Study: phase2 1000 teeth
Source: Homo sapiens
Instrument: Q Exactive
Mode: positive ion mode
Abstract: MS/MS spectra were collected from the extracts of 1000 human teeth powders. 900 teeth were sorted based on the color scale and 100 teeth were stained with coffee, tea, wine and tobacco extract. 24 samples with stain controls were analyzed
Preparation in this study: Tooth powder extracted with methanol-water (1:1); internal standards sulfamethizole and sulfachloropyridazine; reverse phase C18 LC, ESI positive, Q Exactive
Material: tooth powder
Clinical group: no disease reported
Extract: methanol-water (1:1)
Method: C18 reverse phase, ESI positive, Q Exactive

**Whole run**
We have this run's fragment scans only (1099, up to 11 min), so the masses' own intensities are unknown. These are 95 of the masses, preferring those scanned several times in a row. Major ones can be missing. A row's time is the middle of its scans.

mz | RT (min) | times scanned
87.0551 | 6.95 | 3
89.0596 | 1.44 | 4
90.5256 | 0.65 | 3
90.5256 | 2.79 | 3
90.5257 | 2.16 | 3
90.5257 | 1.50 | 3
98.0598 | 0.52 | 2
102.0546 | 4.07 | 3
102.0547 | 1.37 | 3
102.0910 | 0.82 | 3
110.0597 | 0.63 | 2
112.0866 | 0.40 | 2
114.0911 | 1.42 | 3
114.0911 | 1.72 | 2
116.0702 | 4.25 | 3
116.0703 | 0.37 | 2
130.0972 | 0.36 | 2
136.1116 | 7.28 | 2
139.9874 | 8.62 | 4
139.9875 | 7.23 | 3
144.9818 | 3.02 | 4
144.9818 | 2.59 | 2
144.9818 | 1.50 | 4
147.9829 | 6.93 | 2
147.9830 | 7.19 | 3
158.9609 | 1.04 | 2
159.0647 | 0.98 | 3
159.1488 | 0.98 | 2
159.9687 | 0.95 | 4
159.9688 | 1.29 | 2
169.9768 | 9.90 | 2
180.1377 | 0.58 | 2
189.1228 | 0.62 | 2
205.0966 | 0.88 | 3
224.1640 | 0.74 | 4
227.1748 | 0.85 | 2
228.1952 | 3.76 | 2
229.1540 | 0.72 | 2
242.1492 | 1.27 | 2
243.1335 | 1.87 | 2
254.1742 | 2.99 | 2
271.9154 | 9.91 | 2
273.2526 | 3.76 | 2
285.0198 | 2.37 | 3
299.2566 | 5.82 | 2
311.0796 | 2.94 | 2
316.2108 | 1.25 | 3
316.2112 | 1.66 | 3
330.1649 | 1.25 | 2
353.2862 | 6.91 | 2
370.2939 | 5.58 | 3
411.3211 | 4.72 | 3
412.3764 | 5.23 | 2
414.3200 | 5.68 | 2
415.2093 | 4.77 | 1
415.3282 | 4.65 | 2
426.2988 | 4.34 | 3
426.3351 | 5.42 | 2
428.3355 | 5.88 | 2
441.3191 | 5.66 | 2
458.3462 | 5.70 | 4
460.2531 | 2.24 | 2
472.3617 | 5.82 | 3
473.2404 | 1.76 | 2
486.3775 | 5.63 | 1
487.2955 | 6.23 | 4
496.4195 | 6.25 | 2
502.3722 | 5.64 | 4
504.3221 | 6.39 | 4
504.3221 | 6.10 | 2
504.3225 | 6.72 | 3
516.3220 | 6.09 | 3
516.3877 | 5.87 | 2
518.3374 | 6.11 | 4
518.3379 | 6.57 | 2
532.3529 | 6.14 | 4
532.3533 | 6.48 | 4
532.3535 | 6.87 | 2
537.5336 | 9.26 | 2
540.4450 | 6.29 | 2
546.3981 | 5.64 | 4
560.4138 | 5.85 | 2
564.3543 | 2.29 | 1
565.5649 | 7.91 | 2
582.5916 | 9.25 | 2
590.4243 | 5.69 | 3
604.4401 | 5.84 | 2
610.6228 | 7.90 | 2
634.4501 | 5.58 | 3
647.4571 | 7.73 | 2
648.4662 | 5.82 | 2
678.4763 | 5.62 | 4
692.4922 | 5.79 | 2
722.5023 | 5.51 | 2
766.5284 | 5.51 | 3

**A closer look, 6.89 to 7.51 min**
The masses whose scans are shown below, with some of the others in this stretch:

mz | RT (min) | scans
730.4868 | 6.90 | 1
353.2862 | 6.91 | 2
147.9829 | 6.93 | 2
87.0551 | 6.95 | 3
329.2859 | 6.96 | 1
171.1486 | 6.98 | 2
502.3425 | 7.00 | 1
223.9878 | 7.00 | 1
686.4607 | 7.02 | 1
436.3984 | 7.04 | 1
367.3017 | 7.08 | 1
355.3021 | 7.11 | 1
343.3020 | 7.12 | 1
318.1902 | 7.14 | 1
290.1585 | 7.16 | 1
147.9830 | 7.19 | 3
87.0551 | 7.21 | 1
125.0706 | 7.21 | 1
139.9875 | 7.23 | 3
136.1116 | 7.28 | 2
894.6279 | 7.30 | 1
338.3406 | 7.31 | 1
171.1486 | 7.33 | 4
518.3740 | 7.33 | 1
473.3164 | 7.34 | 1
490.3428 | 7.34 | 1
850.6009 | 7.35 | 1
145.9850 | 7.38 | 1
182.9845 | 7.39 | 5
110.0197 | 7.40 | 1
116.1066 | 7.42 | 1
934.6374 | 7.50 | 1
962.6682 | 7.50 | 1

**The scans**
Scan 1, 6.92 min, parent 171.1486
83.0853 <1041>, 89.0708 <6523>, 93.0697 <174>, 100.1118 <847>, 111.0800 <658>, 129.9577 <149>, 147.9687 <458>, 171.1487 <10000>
Likely formula C9H18N2O ([M+H]+, ion C9H19N2O+). Estimated probability 0.96.
Fragment ions: 83.0853: C6H11+ (loss of C3H8N2O); 89.0708: C3H9N2O+ (loss of C6H10); 100.1118: C6H14N+ (loss of C3H5NO); 111.0800: C7H11O+ (loss of C2H8N2); 171.1487: precursor
Chance of each structure for C9H18N2O [M+H]+: 0.23 1-Cyclohexyl-3-ethylurea, CCNC(=O)NC1CCCCC1; 0.07 2-amino-N-cyclohexylpropanamide, CC(N)C(=O)NC1CCCCC1; 0.70 not listed

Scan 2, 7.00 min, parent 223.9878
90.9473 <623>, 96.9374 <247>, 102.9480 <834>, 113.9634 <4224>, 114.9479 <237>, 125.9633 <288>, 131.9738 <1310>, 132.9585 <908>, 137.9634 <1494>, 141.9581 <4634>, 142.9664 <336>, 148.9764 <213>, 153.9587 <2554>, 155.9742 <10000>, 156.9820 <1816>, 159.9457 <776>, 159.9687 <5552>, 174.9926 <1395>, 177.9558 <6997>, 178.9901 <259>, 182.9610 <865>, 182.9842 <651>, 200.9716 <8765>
Likely inorganic or metal-containing ion. Estimated probability 0.80.

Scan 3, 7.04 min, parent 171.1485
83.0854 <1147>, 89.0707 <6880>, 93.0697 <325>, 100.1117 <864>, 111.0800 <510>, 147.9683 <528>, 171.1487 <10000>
Likely formula C9H18N2O ([M+H]+, ion C9H19N2O+). Estimated probability 0.96.
Fragment ions: 83.0854: C6H11+ (loss of C3H8N2O); 89.0707: C3H9N2O+ (loss of C6H10); 93.0697: C7H9+; 100.1117: C6H14N+ (loss of C3H5NO); 111.0800: C7H11O+ (loss of C2H8N2); 171.1487: precursor
Chance of each structure for C9H18N2O [M+H]+: 0.23 1-Cyclohexyl-3-ethylurea, CCNC(=O)NC1CCCCC1; 0.07 2-amino-N-cyclohexylpropanamide, CC(N)C(=O)NC1CCCCC1; 0.70 not listed

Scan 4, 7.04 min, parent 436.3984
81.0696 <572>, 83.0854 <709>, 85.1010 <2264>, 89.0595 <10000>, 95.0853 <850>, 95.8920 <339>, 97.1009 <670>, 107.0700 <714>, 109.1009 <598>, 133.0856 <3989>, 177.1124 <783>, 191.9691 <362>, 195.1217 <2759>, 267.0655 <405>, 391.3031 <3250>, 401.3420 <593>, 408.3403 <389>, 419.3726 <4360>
Tentatively 2-[2-[2-(2-hexadecoxyethoxy)ethoxy]ethoxy]ethanol, CCCCCCCCCCCCCCCCOCCOCCOCCOCCO or a related isomer (C24H50O5, [M+NH4]+). Estimated probability 0.53.
Fragment ions: 81.0696: C6H9+; 83.0854: C6H11+; 85.1010: C6H13+; 95.0853: C7H11+; 97.1009: C7H13+; 107.0700: C4H11O3+; 109.1009: C8H13+; 195.1217: C8H19O5+; 419.3726: C24H51O5+ (loss of NH3)

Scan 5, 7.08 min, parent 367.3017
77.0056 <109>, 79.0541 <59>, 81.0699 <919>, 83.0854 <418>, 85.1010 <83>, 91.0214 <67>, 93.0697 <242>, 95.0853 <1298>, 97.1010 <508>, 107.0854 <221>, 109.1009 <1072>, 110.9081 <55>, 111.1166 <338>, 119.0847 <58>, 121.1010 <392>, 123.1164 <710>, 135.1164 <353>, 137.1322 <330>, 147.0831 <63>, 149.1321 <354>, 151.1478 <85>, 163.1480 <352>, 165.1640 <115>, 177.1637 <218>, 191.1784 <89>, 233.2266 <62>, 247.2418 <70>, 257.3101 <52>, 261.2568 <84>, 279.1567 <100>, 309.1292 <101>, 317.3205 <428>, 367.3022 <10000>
Small ions: 165.1640 C12H21+, 163.1480 C12H19+, 151.1478 C11H19+, 149.1321 C11H17+, 137.1322 C10H17+, 135.1164 C10H15+, 123.1164 C9H15+, 121.1010 C9H13+, 111.1166 C8H15+, 109.1009 C8H13+, 107.0854 C8H11+, 97.1010 C7H13+, 95.0853 C7H11+, 93.0697 C7H9+, 85.1010 C6H13+, 83.0854 C6H11+, 81.0699 C6H9+. Tentative formulas, best first: C23H43OS+ 0.46.

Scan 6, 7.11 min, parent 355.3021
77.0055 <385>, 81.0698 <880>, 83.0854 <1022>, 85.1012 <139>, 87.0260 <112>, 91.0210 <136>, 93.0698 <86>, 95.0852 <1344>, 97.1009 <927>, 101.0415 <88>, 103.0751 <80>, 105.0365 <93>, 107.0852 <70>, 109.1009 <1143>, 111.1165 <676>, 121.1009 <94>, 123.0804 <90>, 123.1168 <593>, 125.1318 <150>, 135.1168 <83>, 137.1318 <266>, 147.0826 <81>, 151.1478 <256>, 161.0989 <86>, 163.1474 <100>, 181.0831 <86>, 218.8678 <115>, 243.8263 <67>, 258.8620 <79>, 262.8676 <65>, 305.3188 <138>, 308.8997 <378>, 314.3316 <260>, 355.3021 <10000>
Small ions: 151.1478 C11H19+, 137.1318 C10H17+, 135.1168 C10H15+, 125.1318 C9H17+, 123.1168 C9H15+, 123.0804 C8H11O+, 121.1009 C9H13+, 111.1165 C8H15+, 109.1009 C8H13+, 107.0852 C8H11+, 103.0751 C5H11O2+, 97.1009 C7H13+, 95.0852 C7H11+, 93.0698 C7H9+, 85.1012 C6H13+, 83.0854 C6H11+, 81.0698 C6H9+. Tentative formulas, best first: C22H43OS+ 0.37.

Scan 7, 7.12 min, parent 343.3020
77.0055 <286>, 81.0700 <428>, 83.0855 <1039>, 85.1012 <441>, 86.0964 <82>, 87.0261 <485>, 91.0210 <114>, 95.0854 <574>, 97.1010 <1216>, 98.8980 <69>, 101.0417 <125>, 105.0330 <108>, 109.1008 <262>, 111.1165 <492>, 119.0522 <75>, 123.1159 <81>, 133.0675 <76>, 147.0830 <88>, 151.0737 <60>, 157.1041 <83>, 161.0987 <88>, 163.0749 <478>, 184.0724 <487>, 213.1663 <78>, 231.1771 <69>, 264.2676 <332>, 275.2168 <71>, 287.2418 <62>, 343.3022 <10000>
Small ions: 123.1159 C9H15+, 111.1165 C8H15+, 109.1008 C8H13+, 97.1010 C7H13+, 95.0854 C7H11+, 86.0964 C5H12N+, 85.1012 C6H13+, 83.0855 C6H11+, 81.0700 C6H9+. Tentative formulas, best first: C21H43OS+ 0.15.

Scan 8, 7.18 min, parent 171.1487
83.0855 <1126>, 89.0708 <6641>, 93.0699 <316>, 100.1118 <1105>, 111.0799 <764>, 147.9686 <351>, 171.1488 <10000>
Likely formula C9H18N2O ([M+H]+, ion C9H19N2O+). Estimated probability 0.96.
Fragment ions: 83.0855: C6H11+ (loss of C3H8N2O); 89.0708: C3H9N2O+ (loss of C6H10); 93.0699: C7H9+; 100.1118: C6H14N+ (loss of C3H5NO); 111.0799: C7H11O+ (loss of C2H8N2); 171.1488: precursor
Chance of each structure for C9H18N2O [M+H]+: 0.23 1-Cyclohexyl-3-ethylurea, CCNC(=O)NC1CCCCC1; 0.07 2-amino-N-cyclohexylpropanamide, CC(N)C(=O)NC1CCCCC1; 0.70 not listed

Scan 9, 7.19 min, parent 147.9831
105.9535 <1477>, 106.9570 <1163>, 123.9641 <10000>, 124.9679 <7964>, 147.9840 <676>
Likely inorganic or metal-containing ion. Estimated probability 0.80.

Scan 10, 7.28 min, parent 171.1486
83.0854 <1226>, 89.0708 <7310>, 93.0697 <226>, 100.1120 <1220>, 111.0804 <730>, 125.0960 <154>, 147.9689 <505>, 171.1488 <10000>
Likely formula C9H18N2O ([M+H]+, ion C9H19N2O+). Estimated probability 0.96.
Fragment ions: 83.0854: C6H11+ (loss of C3H8N2O); 89.0708: C3H9N2O+ (loss of C6H10); 100.1120: C6H14N+ (loss of C3H5NO); 111.0804: C7H11O+ (loss of C2H8N2); 171.1488: precursor
Chance of each structure for C9H18N2O [M+H]+: 0.23 1-Cyclohexyl-3-ethylurea, CCNC(=O)NC1CCCCC1; 0.07 2-amino-N-cyclohexylpropanamide, CC(N)C(=O)NC1CCCCC1; 0.70 not listed

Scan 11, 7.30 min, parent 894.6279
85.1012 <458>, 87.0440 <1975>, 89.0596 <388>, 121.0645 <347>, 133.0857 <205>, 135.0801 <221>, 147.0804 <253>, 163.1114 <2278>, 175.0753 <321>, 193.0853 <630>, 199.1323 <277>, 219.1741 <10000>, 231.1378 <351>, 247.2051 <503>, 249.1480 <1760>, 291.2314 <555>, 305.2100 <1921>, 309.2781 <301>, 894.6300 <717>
Small ions: 163.1114 C11H15O+, 87.0440 C4H7O2+.

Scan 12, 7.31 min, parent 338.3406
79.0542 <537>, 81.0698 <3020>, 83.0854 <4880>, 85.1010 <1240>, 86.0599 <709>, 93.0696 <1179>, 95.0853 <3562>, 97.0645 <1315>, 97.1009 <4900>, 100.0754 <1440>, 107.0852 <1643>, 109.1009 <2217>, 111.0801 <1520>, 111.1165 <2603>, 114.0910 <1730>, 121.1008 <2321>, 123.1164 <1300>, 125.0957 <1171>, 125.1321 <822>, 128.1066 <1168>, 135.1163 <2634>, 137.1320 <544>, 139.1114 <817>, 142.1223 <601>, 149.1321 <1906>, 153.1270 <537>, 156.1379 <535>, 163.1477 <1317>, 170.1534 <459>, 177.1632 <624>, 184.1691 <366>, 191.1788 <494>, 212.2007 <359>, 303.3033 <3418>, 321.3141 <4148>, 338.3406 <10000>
Likely formula C22H43NO ([M+H]+, ion C22H44NO+). Estimated probability 0.98.
Fragment ions: 79.0542: C6H7+; 81.0698: C6H9+; 83.0854: C6H11+; 85.1010: C6H13+; 86.0599: C4H8NO+; 93.0696: C7H9+; 95.0853: C7H11+; 97.0645: C6H9O+; 97.1009: C7H13+; 100.0754: C5H10NO+; 107.0852: C8H11+; 109.1009: C8H13+; 111.0801: C7H11O+; 111.1165: C8H15+; 114.0910: C6H12NO+; 121.1008: C9H13+; 123.1164: C9H15+; 125.0957: C8H13O+; 125.1321: C9H17+; 128.1066: C7H14NO+; 135.1163: C10H15+; 137.1320: C10H17+; 139.1114: C9H15O+ (loss of C13H29N); 142.1223: C8H16NO+ (loss of C14H28); 149.1321: C11H17+; 153.1270: C10H17O+ (loss of C12H27N); 156.1379: C9H18NO+ (loss of C13H26); 163.1477: C12H19+; 170.1534: C10H20NO+ (loss of C12H24); 177.1632: C13H21+; 184.1691: C11H22NO+ (loss of C11H22); 212.2007: C13H26NO+ (loss of C9H18); 303.3033: C22H39+ (loss of H2O + NH3); 321.3141: C22H41O+ (loss of NH3); 338.3406: precursor

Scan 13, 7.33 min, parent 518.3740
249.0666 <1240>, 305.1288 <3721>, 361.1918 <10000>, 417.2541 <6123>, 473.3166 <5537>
Neutral losses: C2H7N to 473.3166. Tentative formulas, best first: C31H53NO3P+ 0.24.

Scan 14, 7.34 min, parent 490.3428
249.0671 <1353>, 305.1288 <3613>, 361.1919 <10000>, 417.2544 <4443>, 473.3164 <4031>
Tentative composition C29H49NO3P+. Estimated probability 0.78. Likely class: Benzene and substituted derivatives.
Fragment ions: 249.0671: C13H14O3P+; 305.1288: C17H22O3P+ (loss of C12H27N); 361.1919: C21H30O3P+ (loss of C8H19N); 417.2544: C25H38O3P+ (loss of C4H11N); 473.3164: C29H46O3P+ (loss of NH3)

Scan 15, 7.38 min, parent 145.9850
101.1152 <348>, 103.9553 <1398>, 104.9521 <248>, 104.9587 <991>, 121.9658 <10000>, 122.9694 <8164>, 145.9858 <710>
Likely inorganic or metal-containing ion. Estimated probability 0.80.

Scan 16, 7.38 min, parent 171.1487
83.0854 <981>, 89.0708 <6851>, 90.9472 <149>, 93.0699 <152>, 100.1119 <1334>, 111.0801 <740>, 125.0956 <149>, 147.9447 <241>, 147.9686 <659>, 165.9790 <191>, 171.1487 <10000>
Likely formula C9H18N2O ([M+H]+, ion C9H19N2O+). Estimated probability 0.97.
Fragment ions: 83.0854: C6H11+ (loss of C3H8N2O); 89.0708: C3H9N2O+ (loss of C6H10); 100.1119: C6H14N+ (loss of C3H5NO); 111.0801: C7H11O+ (loss of C2H8N2); 171.1487: precursor
Chance of each structure for C9H18N2O [M+H]+: 0.24 1-Cyclohexyl-3-ethylurea, CCNC(=O)NC1CCCCC1; 0.07 2-amino-N-cyclohexylpropanamide, CC(N)C(=O)NC1CCCCC1; 0.69 not listed

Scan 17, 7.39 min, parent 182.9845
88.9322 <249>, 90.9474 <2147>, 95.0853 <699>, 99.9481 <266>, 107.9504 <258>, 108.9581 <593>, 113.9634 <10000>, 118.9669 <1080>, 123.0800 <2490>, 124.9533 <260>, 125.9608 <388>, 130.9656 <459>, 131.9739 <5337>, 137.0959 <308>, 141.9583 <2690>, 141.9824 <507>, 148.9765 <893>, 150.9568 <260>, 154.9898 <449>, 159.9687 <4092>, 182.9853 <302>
Likely inorganic or metal-containing ion. Estimated probability 0.80.

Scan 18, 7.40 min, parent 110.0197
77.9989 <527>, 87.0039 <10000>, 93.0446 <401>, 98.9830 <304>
Likely inorganic or metal-containing ion. A better scan would help confirm this. Estimated probability 0.90.

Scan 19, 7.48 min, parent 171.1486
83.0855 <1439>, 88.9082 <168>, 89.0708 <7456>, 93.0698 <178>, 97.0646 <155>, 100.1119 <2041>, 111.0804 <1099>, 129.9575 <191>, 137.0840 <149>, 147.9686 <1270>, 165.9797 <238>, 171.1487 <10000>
Likely formula C9H18N2O ([M+H]+, ion C9H19N2O+). Estimated probability 0.96.
Fragment ions: 83.0855: C6H11+ (loss of C3H8N2O); 89.0708: C3H9N2O+ (loss of C6H10); 100.1119: C6H14N+ (loss of C3H5NO); 111.0804: C7H11O+ (loss of C2H8N2); 171.1487: precursor
Chance of each structure for C9H18N2O [M+H]+: 0.23 1-Cyclohexyl-3-ethylurea, CCNC(=O)NC1CCCCC1; 0.07 2-amino-N-cyclohexylpropanamide, CC(N)C(=O)NC1CCCCC1; 0.70 not listed

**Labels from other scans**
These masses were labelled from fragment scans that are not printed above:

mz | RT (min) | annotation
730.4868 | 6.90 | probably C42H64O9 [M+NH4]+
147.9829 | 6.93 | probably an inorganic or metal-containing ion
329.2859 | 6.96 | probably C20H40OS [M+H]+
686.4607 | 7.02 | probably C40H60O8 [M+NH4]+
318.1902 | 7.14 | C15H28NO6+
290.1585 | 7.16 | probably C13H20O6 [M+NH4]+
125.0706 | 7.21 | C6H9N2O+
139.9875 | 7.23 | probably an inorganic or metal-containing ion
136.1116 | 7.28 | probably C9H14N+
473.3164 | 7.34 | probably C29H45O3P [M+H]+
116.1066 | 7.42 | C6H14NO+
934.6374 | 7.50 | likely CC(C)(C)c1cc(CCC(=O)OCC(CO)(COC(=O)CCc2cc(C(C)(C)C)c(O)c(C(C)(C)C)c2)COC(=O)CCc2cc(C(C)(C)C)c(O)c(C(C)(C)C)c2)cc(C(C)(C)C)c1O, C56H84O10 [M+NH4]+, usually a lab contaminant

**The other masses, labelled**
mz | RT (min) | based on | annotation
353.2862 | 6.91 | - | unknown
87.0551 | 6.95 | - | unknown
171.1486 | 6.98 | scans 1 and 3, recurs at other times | probably C9H18N2O [M+H]+ (perhaps background, or a peak's tail)
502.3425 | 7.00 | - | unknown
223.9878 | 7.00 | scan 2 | probably an inorganic or metal-containing ion
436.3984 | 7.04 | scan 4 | tentatively 2-[2-[2-(2-hexadecoxyethoxy)ethoxy]ethoxy]ethanol or an isomer, C24H50O5 [M+NH4]+, usually a lab contaminant
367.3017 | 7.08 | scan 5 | unknown
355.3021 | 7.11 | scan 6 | unknown
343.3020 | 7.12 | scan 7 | unknown
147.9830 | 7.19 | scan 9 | probably an inorganic or metal-containing ion
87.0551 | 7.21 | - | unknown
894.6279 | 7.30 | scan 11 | unknown
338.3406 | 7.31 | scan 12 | probably C22H43NO [M+H]+
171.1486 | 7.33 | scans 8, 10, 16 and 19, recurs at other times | probably C9H18N2O [M+H]+ (perhaps background, or a peak's tail)
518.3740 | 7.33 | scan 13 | unknown
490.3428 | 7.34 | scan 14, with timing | probably [M+NH4]+ of the molecule that gives 473.3164 (C29H45O3P)
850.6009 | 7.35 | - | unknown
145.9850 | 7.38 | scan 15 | probably an inorganic or metal-containing ion
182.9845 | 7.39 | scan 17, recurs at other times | probably an inorganic or metal-containing ion (perhaps background, or a peak's tail)
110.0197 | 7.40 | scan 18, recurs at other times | probably an inorganic or metal-containing ion (perhaps background, or a peak's tail)
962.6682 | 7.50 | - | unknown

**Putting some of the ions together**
- At 7.34 min, 2 masses probably come from one molecule, C29H45O3P: 473.3164 [M+H]+ and 490.3428 [M+NH4]+.